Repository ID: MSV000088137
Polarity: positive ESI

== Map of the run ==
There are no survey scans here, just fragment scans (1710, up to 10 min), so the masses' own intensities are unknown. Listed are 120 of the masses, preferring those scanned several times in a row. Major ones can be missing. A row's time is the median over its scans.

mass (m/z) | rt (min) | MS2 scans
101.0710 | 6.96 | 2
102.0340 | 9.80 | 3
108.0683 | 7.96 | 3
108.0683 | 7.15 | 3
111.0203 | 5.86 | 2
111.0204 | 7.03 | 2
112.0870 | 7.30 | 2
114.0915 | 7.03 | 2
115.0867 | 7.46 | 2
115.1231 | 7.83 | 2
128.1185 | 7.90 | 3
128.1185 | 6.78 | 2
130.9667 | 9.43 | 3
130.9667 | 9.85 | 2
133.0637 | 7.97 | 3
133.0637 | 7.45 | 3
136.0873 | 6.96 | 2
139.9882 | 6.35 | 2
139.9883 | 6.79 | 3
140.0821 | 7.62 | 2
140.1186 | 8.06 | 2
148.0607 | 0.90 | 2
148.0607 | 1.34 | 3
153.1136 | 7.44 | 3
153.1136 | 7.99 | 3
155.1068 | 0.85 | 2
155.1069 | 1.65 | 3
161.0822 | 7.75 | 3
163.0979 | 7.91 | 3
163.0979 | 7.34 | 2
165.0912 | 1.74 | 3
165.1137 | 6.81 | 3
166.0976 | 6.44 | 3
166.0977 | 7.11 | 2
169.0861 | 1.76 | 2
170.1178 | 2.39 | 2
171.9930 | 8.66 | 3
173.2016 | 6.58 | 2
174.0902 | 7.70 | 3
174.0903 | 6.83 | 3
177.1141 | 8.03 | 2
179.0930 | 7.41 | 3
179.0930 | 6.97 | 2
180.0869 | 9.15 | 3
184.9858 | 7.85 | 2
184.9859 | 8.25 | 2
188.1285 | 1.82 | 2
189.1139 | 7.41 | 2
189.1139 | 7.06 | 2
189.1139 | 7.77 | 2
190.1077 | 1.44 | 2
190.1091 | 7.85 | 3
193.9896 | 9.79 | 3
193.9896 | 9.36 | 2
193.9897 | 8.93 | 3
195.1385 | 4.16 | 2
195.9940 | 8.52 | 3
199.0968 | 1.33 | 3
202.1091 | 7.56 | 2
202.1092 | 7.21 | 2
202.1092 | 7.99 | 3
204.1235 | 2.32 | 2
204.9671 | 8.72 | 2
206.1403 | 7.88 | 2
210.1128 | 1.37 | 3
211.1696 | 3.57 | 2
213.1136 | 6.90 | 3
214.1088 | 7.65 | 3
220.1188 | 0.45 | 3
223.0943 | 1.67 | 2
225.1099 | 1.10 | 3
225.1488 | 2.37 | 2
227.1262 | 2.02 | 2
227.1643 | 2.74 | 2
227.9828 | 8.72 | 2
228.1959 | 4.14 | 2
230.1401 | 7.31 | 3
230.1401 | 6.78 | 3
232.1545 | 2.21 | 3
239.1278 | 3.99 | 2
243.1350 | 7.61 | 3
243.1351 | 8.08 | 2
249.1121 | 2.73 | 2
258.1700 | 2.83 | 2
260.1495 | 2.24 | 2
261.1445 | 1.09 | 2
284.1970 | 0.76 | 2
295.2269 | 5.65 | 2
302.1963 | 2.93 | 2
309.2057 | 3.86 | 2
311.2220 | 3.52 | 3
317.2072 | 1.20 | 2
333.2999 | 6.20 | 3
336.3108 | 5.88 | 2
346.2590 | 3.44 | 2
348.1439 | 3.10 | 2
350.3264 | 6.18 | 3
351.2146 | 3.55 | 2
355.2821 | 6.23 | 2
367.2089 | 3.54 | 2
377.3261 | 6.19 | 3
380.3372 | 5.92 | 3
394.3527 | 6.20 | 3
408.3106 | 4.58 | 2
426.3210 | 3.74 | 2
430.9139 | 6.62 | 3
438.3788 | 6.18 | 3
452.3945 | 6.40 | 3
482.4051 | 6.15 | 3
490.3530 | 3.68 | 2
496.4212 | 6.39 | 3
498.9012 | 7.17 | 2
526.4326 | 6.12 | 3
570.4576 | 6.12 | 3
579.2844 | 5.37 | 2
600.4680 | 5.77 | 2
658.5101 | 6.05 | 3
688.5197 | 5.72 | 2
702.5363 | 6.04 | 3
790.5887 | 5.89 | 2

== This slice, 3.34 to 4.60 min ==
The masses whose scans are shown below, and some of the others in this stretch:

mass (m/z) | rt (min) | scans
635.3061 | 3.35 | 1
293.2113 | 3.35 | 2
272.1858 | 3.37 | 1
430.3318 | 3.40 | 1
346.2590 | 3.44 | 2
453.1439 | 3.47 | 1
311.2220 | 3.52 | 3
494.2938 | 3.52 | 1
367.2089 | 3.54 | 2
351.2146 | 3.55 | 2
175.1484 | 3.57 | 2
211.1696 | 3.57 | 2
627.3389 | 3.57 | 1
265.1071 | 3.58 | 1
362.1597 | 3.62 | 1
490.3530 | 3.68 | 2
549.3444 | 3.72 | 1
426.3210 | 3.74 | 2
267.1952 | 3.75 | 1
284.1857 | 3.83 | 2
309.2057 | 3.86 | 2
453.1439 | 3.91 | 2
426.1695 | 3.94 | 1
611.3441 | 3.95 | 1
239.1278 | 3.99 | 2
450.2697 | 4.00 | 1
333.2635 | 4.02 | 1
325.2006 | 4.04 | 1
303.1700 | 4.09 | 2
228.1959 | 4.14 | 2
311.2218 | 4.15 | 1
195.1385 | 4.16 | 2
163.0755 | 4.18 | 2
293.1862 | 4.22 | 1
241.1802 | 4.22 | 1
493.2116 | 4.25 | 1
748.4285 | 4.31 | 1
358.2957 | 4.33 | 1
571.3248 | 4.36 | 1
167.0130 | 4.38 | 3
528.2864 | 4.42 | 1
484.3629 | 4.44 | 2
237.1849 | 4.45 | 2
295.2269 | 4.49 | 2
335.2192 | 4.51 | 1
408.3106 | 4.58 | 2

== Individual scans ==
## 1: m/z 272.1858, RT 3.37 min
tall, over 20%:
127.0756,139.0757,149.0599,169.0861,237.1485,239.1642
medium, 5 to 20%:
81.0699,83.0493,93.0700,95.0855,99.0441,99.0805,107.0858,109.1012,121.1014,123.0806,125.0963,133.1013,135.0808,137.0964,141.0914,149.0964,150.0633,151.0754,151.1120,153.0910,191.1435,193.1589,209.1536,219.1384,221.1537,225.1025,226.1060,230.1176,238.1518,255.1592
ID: C14H26NO4+; most likely C14H22O4 as [M+NH4]+. No structure assigned. (p = 0.97).
Peak formulas, by exact mass:
m/z 81.0699 C6H9+
m/z 83.0493 C5H7O+
m/z 93.0700 C7H9+
m/z 95.0855 C7H11+
m/z 99.0441 C5H7O2+
m/z 99.0805 C6H11O+
m/z 107.0858 C8H11+
m/z 109.1012 C8H13+
m/z 121.1014 C9H13+
m/z 123.0806 C8H11O+
m/z 125.0963 C8H13O+
m/z 127.0756 C7H11O2+
m/z 133.1013 C10H13+
m/z 135.0808 C9H11O+
m/z 137.0964 C9H13O+
m/z 139.0757 C8H11O2+
m/z 141.0914 C8H13O2+
m/z 149.0599 C9H9O2+
m/z 149.0964 C10H13O+
m/z 151.1120 C10H15O+
m/z 153.0910 C9H13O2+
m/z 169.0861 C9H13O3+
m/z 191.1435 C13H19O+
m/z 193.1589 C13H21O+
m/z 209.1536 C13H21O2+
m/z 219.1384 C14H19O2+
m/z 237.1485 C14H21O3+
m/z 255.1592 C14H23O4+

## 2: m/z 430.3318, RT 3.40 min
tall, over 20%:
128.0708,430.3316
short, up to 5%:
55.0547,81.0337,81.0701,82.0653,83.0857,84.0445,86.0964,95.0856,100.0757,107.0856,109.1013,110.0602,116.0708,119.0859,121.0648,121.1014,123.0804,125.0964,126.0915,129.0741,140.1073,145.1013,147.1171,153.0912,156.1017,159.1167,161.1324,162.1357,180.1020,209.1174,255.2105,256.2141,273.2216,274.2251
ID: Ion formula C27H44NO3+; adduct and structure open. (p = 1.00).
Peak formulas, by exact mass:
m/z 81.0337 C5H5O+
m/z 100.0757 C5H10NO+
m/z 128.0708 C6H10NO2+
m/z 140.1073 C8H14NO+
m/z 161.1324 C12H17+
m/z 180.1020 C10H14NO2+
m/z 209.1174 C12H17O3+
m/z 255.2105 C19H27+
m/z 273.2216 C19H29O+
m/z 430.3316 precursor

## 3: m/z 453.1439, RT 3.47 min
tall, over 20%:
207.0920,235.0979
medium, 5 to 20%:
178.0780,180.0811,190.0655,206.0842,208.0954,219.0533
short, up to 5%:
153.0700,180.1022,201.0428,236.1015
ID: Ion formula C22H22ClN6O3+; adduct and structure open. (p = 0.93).
Peak formulas, by exact mass:
m/z 180.0811 C13H10N+
m/z 190.0655 C14H8N+
m/z 207.0920 C14H11N2+
m/z 219.0533 C8H12ClN2O3+
m/z 235.0979 C14H11N4+

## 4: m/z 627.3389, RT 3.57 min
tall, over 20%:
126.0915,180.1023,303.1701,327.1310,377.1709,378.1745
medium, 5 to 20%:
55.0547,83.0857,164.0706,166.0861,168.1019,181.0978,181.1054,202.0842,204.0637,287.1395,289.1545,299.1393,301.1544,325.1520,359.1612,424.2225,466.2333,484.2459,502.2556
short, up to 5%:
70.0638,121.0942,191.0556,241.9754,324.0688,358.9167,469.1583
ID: C33H47N4O8+; most likely C33H46N4O8 as [M+H]+. No structure assigned. (p = 0.95). Class: Tetrapyrroles and derivatives.
Peak formulas, by exact mass:
m/z 55.0547 C4H7+
m/z 83.0857 C6H11+
m/z 126.0915 C7H12NO+
m/z 164.0706 C9H10NO2+
m/z 166.0861 C9H12NO2+
m/z 168.1019 C9H14NO2+
m/z 180.1023 C10H14NO2+
m/z 181.0978 C9H13N2O2+
m/z 287.1395 C16H19N2O3+
m/z 289.1545 C16H21N2O3+
m/z 299.1393 C17H19N2O3+
m/z 301.1544 C17H21N2O3+
m/z 303.1701 C17H23N2O3+
m/z 325.1520 C14H21N4O5+
m/z 327.1310 C13H19N4O6+
m/z 359.1612 C19H23N2O5+
m/z 377.1709 C19H25N2O6+
m/z 424.2225 C24H30N3O4+
m/z 466.2333 C26H32N3O5+
m/z 484.2459 C26H34N3O6+
m/z 502.2556 C26H36N3O7+

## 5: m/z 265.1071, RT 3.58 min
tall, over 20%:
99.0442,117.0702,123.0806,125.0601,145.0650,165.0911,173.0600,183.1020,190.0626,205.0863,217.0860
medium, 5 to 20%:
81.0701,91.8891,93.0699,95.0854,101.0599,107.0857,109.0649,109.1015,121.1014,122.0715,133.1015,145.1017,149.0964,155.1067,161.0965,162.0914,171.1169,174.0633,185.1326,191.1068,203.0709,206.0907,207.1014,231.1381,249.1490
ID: Ion formula C14H17O5+; adduct and structure open. (p = 0.99).
Peak formulas, by exact mass:
m/z 81.0701 C6H9+
m/z 93.0699 C7H9+
m/z 95.0854 C7H11+
m/z 99.0442 C5H7O2+
m/z 101.0599 C5H9O2+
m/z 107.0857 C8H11+
m/z 109.0649 C7H9O+
m/z 109.1015 C8H13+
m/z 117.0702 C9H9+
m/z 121.1014 C9H13+
m/z 123.0806 C8H11O+
m/z 125.0601 C7H9O2+
m/z 133.1015 C10H13+
m/z 145.0650 C10H9O+
m/z 145.1017 C11H13+
m/z 149.0964 C10H13O+
m/z 161.0965 C11H13O+
m/z 165.0911 C10H13O2+
m/z 173.0600 C11H9O2+
m/z 183.1020 C10H15O3+
m/z 190.0626 C11H10O3+•
m/z 191.1068 C12H15O2+
m/z 203.0709 C12H11O3+
m/z 205.0863 C12H13O3+
m/z 207.1014 C12H15O3+
m/z 217.0860 C13H13O3+

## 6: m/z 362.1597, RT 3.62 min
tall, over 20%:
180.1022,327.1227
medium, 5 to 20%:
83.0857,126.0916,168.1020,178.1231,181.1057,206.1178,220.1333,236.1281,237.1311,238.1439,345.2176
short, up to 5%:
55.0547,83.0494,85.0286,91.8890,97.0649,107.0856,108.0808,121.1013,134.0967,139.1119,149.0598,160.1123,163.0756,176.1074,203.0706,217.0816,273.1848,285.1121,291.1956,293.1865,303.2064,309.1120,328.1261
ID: Ion formula C19H24NO6+; adduct and structure open. (p = 0.96).
Peak formulas, by exact mass:
m/z 55.0547 C4H7+
m/z 83.0857 C6H11+
m/z 168.1020 C9H14NO2+
m/z 176.1074 C11H14NO+
m/z 178.1231 C11H16NO+
m/z 180.1022 C10H14NO2+
m/z 206.1178 C12H16NO2+
m/z 220.1333 C13H18NO2+
m/z 236.1281 C13H18NO3+
m/z 238.1439 C13H20NO3+
m/z 285.1121 C17H17O4+
m/z 327.1227 C19H19O5+

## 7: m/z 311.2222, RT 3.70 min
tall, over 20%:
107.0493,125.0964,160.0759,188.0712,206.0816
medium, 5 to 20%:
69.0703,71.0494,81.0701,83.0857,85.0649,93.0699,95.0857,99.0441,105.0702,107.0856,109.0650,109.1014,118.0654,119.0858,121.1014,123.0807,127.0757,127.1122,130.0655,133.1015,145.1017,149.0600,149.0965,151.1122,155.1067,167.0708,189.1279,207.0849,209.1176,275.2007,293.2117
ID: Ion formula C18H31O4+; adduct and structure open. (p = 0.99).
Peak formulas, by exact mass:
m/z 69.0703 C5H9+
m/z 71.0494 C4H7O+
m/z 81.0701 C6H9+
m/z 83.0857 C6H11+
m/z 85.0649 C5H9O+
m/z 93.0699 C7H9+
m/z 95.0857 C7H11+
m/z 99.0441 C5H7O2+
m/z 105.0702 C8H9+
m/z 107.0493 C7H7O+
m/z 107.0856 C8H11+
m/z 109.0650 C7H9O+
m/z 109.1014 C8H13+
m/z 119.0858 C9H11+
m/z 121.1014 C9H13+
m/z 123.0807 C8H11O+
m/z 125.0964 C8H13O+
m/z 127.0757 C7H11O2+
m/z 127.1122 C8H15O+
m/z 133.1015 C10H13+
m/z 145.1017 C11H13+
m/z 149.0600 C9H9O2+
m/z 149.0965 C10H13O+
m/z 151.1122 C10H15O+
m/z 155.1067 C9H15O2+
m/z 167.0708 C9H11O3+
m/z 209.1176 C12H17O3+
m/z 275.2007 C18H27O2+
m/z 293.2117 C18H29O3+

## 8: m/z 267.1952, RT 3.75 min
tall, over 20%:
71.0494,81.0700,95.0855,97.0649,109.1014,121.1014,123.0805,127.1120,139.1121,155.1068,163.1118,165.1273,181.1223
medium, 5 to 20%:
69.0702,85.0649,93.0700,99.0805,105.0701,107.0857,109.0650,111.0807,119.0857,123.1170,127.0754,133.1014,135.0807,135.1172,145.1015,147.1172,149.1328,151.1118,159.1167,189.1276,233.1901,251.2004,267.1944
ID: Ion formula C16H27O3+; adduct and structure open. (p = 0.99).
Peak formulas, by exact mass:
m/z 69.0702 C5H9+
m/z 71.0494 C4H7O+
m/z 81.0700 C6H9+
m/z 85.0649 C5H9O+
m/z 93.0700 C7H9+
m/z 95.0855 C7H11+
m/z 97.0649 C6H9O+
m/z 99.0805 C6H11O+
m/z 105.0701 C8H9+
m/z 107.0857 C8H11+
m/z 109.0650 C7H9O+
m/z 109.1014 C8H13+
m/z 111.0807 C7H11O+
m/z 119.0857 C9H11+
m/z 121.1014 C9H13+
m/z 123.0805 C8H11O+
m/z 123.1170 C9H15+
m/z 127.0754 C7H11O2+
m/z 127.1120 C8H15O+
m/z 133.1014 C10H13+
m/z 135.0807 C9H11O+
m/z 135.1172 C10H15+
m/z 139.1121 C9H15O+
m/z 145.1015 C11H13+
m/z 147.1172 C11H15+
m/z 149.1328 C11H17+
m/z 151.1118 C10H15O+
m/z 155.1068 C9H15O2+
m/z 163.1118 C11H15O+
m/z 165.1273 C11H17O+
m/z 181.1223 C11H17O2+
m/z 189.1276 C13H17O+
m/z 267.1944 precursor

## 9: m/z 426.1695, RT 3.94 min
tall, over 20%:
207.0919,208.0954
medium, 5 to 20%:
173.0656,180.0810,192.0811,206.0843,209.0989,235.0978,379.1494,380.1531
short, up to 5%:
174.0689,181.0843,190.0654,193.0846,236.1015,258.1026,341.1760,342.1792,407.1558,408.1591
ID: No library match. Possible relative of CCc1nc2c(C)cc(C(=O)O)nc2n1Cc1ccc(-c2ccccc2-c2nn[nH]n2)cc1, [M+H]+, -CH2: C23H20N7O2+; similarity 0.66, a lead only. No formula scored well.

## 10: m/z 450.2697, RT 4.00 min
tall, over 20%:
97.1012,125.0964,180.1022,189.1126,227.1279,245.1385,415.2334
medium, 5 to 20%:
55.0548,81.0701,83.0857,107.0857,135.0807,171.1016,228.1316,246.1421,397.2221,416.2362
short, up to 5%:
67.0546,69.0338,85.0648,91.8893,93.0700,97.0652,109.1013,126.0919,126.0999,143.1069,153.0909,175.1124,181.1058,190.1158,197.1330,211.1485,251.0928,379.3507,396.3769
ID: Ion formula C21H40NO9+; adduct and structure open. (p = 1.00). Class: Glycerolipids.
Peak formulas, by exact mass:
m/z 55.0548 C4H7+
m/z 67.0546 C5H7+
m/z 81.0701 C6H9+
m/z 83.0857 C6H11+
m/z 97.1012 C7H13+
m/z 107.0857 C8H11+
m/z 125.0964 C8H13O+
m/z 135.0807 C9H11O+
m/z 153.0909 C9H13O2+
m/z 171.1016 C9H15O3+
m/z 180.1022 C10H14NO2+
m/z 189.1126 C9H17O4+
m/z 227.1279 C12H19O4+
m/z 245.1385 C12H21O5+
m/z 397.2221 C21H33O7+
m/z 415.2334 C21H35O8+

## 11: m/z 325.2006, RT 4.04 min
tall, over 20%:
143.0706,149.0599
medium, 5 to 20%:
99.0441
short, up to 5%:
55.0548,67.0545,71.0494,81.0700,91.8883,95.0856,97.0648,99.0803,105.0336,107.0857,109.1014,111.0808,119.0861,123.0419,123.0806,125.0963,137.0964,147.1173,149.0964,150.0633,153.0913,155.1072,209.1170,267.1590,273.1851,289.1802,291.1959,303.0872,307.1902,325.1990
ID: Ion formula C18H29O5+; adduct and structure open. (p = 0.99). Class: Benzene and substituted derivatives.
Peak formulas, by exact mass:
m/z 99.0441 C5H7O2+
m/z 143.0706 C7H11O3+
m/z 149.0599 C9H9O2+
m/z 289.1802 C18H25O3+
m/z 325.1990 precursor

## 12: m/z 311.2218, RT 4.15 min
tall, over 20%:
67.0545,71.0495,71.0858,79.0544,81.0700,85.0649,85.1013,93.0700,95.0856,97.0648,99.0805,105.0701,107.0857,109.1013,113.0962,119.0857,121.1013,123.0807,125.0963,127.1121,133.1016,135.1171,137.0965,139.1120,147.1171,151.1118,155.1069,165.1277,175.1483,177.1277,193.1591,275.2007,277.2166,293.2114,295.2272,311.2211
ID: Level 3: related to the [M+H-H2O]+ ion of 8-hydroxy-8-(3-octyloxiran-2-yl)octanoic acid, CCCCCCCCC1OC1C(O)CCCCCCC(=O)O, with +O -H2 (+13.9793 Da). 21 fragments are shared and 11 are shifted. Ion formula C18H31O4+. The formula is firmer than the structure.
Peak formulas, by exact mass:
m/z 67.0545 C5H7+
m/z 71.0495 C4H7O+
m/z 71.0858 C5H11+
m/z 79.0544 C6H7+
m/z 81.0700 C6H9+
m/z 85.0649 C5H9O+
m/z 85.1013 C6H13+
m/z 93.0700 C7H9+
m/z 95.0856 C7H11+
m/z 97.0648 C6H9O+
m/z 99.0805 C6H11O+
m/z 105.0701 C8H9+
m/z 107.0857 C8H11+
m/z 109.1013 C8H13+
m/z 119.0857 C9H11+
m/z 121.1013 C9H13+
m/z 123.0807 C8H11O+
m/z 125.0963 C8H13O+
m/z 135.1171 C10H15+
m/z 137.0965 C9H13O+
m/z 147.1171 C11H15+
m/z 151.1118 C10H15O+
m/z 155.1069 C9H15O2+
m/z 165.1277 C11H17O+
m/z 275.2007 C18H27O2+
m/z 293.2114 C18H29O3+
m/z 311.2211 precursor

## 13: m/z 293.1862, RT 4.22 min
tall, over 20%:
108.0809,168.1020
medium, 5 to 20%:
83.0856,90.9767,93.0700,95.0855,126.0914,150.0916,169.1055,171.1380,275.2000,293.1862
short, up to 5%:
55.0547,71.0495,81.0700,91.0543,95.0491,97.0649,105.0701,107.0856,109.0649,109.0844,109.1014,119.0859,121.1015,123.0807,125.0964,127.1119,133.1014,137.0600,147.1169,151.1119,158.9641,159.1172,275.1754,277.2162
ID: Ion formula C16H25N2O3+; adduct and structure open. (p = 0.98).
Peak formulas, by exact mass:
m/z 55.0547 C4H7+
m/z 81.0700 C6H9+
m/z 83.0856 C6H11+
m/z 93.0700 C7H9+
m/z 95.0855 C7H11+
m/z 107.0856 C8H11+
m/z 108.0809 C7H10N+
m/z 119.0859 C9H11+
m/z 126.0914 C7H12NO+
m/z 127.1119 C8H15O+
m/z 150.0916 C9H12NO+
m/z 168.1020 C9H14NO2+
m/z 171.1380 C10H19O2+
m/z 293.1862 precursor

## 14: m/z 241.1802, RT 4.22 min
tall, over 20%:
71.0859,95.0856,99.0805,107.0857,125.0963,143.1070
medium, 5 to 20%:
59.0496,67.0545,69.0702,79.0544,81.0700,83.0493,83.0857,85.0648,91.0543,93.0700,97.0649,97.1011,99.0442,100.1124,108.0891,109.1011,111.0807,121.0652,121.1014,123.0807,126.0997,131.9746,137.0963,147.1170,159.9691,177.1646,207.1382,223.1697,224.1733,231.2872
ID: C14H25O3+; most likely C14H24O3 as [M+H]+. No structure assigned. (p = 0.78).
Peak formulas, by exact mass:
m/z 59.0496 C3H7O+
m/z 67.0545 C5H7+
m/z 69.0702 C5H9+
m/z 71.0859 C5H11+
m/z 79.0544 C6H7+
m/z 81.0700 C6H9+
m/z 83.0493 C5H7O+
m/z 83.0857 C6H11+
m/z 85.0648 C5H9O+
m/z 91.0543 C7H7+
m/z 93.0700 C7H9+
m/z 95.0856 C7H11+
m/z 97.0649 C6H9O+
m/z 97.1011 C7H13+
m/z 99.0442 C5H7O2+
m/z 99.0805 C6H11O+
m/z 107.0857 C8H11+
m/z 109.1011 C8H13+
m/z 111.0807 C7H11O+
m/z 121.0652 C8H9O+
m/z 121.1014 C9H13+
m/z 123.0807 C8H11O+
m/z 125.0963 C8H13O+
m/z 137.0963 C9H13O+
m/z 143.1070 C8H15O2+
m/z 147.1170 C11H15+
m/z 177.1646 C13H21+
m/z 207.1382 C13H19O2+
m/z 223.1697 C14H23O2+

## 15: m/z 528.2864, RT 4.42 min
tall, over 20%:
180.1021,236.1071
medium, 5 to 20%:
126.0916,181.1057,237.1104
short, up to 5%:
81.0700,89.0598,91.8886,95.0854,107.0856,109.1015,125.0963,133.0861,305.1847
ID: Ion formula probably C32H38N3O4+. Another ion of the same compound would help confirm this. (p = 0.57).
Peak formulas, by exact mass:
m/z 126.0916 C7H12NO+
m/z 180.1021 C10H14NO2+
m/z 236.1071 C16H14NO+

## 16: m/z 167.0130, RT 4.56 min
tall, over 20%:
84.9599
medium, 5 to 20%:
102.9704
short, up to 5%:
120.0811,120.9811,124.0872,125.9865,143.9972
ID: Likely inorganic or metal-containing ion. (p = 0.80)

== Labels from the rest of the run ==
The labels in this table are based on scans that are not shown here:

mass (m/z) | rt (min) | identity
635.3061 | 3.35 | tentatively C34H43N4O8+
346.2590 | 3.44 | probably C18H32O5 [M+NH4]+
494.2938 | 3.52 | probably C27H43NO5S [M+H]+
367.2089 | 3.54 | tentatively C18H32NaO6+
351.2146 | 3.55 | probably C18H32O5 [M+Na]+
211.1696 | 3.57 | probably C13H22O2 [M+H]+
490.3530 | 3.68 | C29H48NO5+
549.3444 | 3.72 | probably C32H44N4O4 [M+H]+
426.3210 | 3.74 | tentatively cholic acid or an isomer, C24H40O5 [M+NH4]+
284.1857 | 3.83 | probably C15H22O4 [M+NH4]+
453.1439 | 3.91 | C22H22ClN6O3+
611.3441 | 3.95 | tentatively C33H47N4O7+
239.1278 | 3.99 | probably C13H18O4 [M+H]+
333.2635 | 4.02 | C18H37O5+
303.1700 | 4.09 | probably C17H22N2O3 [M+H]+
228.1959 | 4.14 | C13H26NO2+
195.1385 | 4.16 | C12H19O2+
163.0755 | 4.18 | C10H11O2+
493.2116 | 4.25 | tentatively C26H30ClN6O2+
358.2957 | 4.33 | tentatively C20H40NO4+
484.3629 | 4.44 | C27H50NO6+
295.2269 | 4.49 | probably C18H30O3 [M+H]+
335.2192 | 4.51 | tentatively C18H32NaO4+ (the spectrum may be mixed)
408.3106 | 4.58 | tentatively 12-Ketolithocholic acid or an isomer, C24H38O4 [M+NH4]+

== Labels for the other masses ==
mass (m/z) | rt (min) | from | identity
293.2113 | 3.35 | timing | probably [M+H-2H2O]+ of the molecule that gives 346.2590 (C18H32O5)
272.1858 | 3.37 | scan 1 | probably C14H22O4 [M+NH4]+
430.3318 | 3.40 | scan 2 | C27H44NO3+
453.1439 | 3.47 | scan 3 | C22H22ClN6O3+
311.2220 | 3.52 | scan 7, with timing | probably [M+H-H2O]+ of the molecule that gives 346.2590 (C18H32O5)
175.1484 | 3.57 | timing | probably [M+H-2H2O]+ of the molecule that gives 211.1696 (C13H22O2)
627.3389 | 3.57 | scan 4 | probably C33H46N4O8 [M+H]+
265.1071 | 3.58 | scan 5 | C14H17O5+
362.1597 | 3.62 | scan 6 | C19H24NO6+
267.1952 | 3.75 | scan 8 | C16H27O3+
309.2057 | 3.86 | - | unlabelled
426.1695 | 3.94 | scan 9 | unlabelled
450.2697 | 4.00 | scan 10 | C21H40NO9+
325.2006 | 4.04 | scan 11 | C18H29O5+
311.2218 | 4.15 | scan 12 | C18H31O4+
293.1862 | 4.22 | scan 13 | C16H25N2O3+
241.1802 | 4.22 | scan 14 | probably C14H24O3 [M+H]+
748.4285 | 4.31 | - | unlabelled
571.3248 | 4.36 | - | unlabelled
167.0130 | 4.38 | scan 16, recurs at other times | probably an inorganic or metal-containing ion (perhaps background, or a peak's tail)
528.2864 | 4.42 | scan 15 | tentatively C32H38N3O4+
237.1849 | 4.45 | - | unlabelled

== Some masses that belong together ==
- At 3.44 min, 3 masses probably come from one molecule, C18H32O5: 346.2590 [M+NH4]+, 311.2220 [M+H-H2O]+ and 293.2113 [M+H-2H2O]+.
- At 3.57 min, 2 masses probably come from one molecule, C13H22O2: 211.1696 [M+H]+ and 175.1484 [M+H-2H2O]+.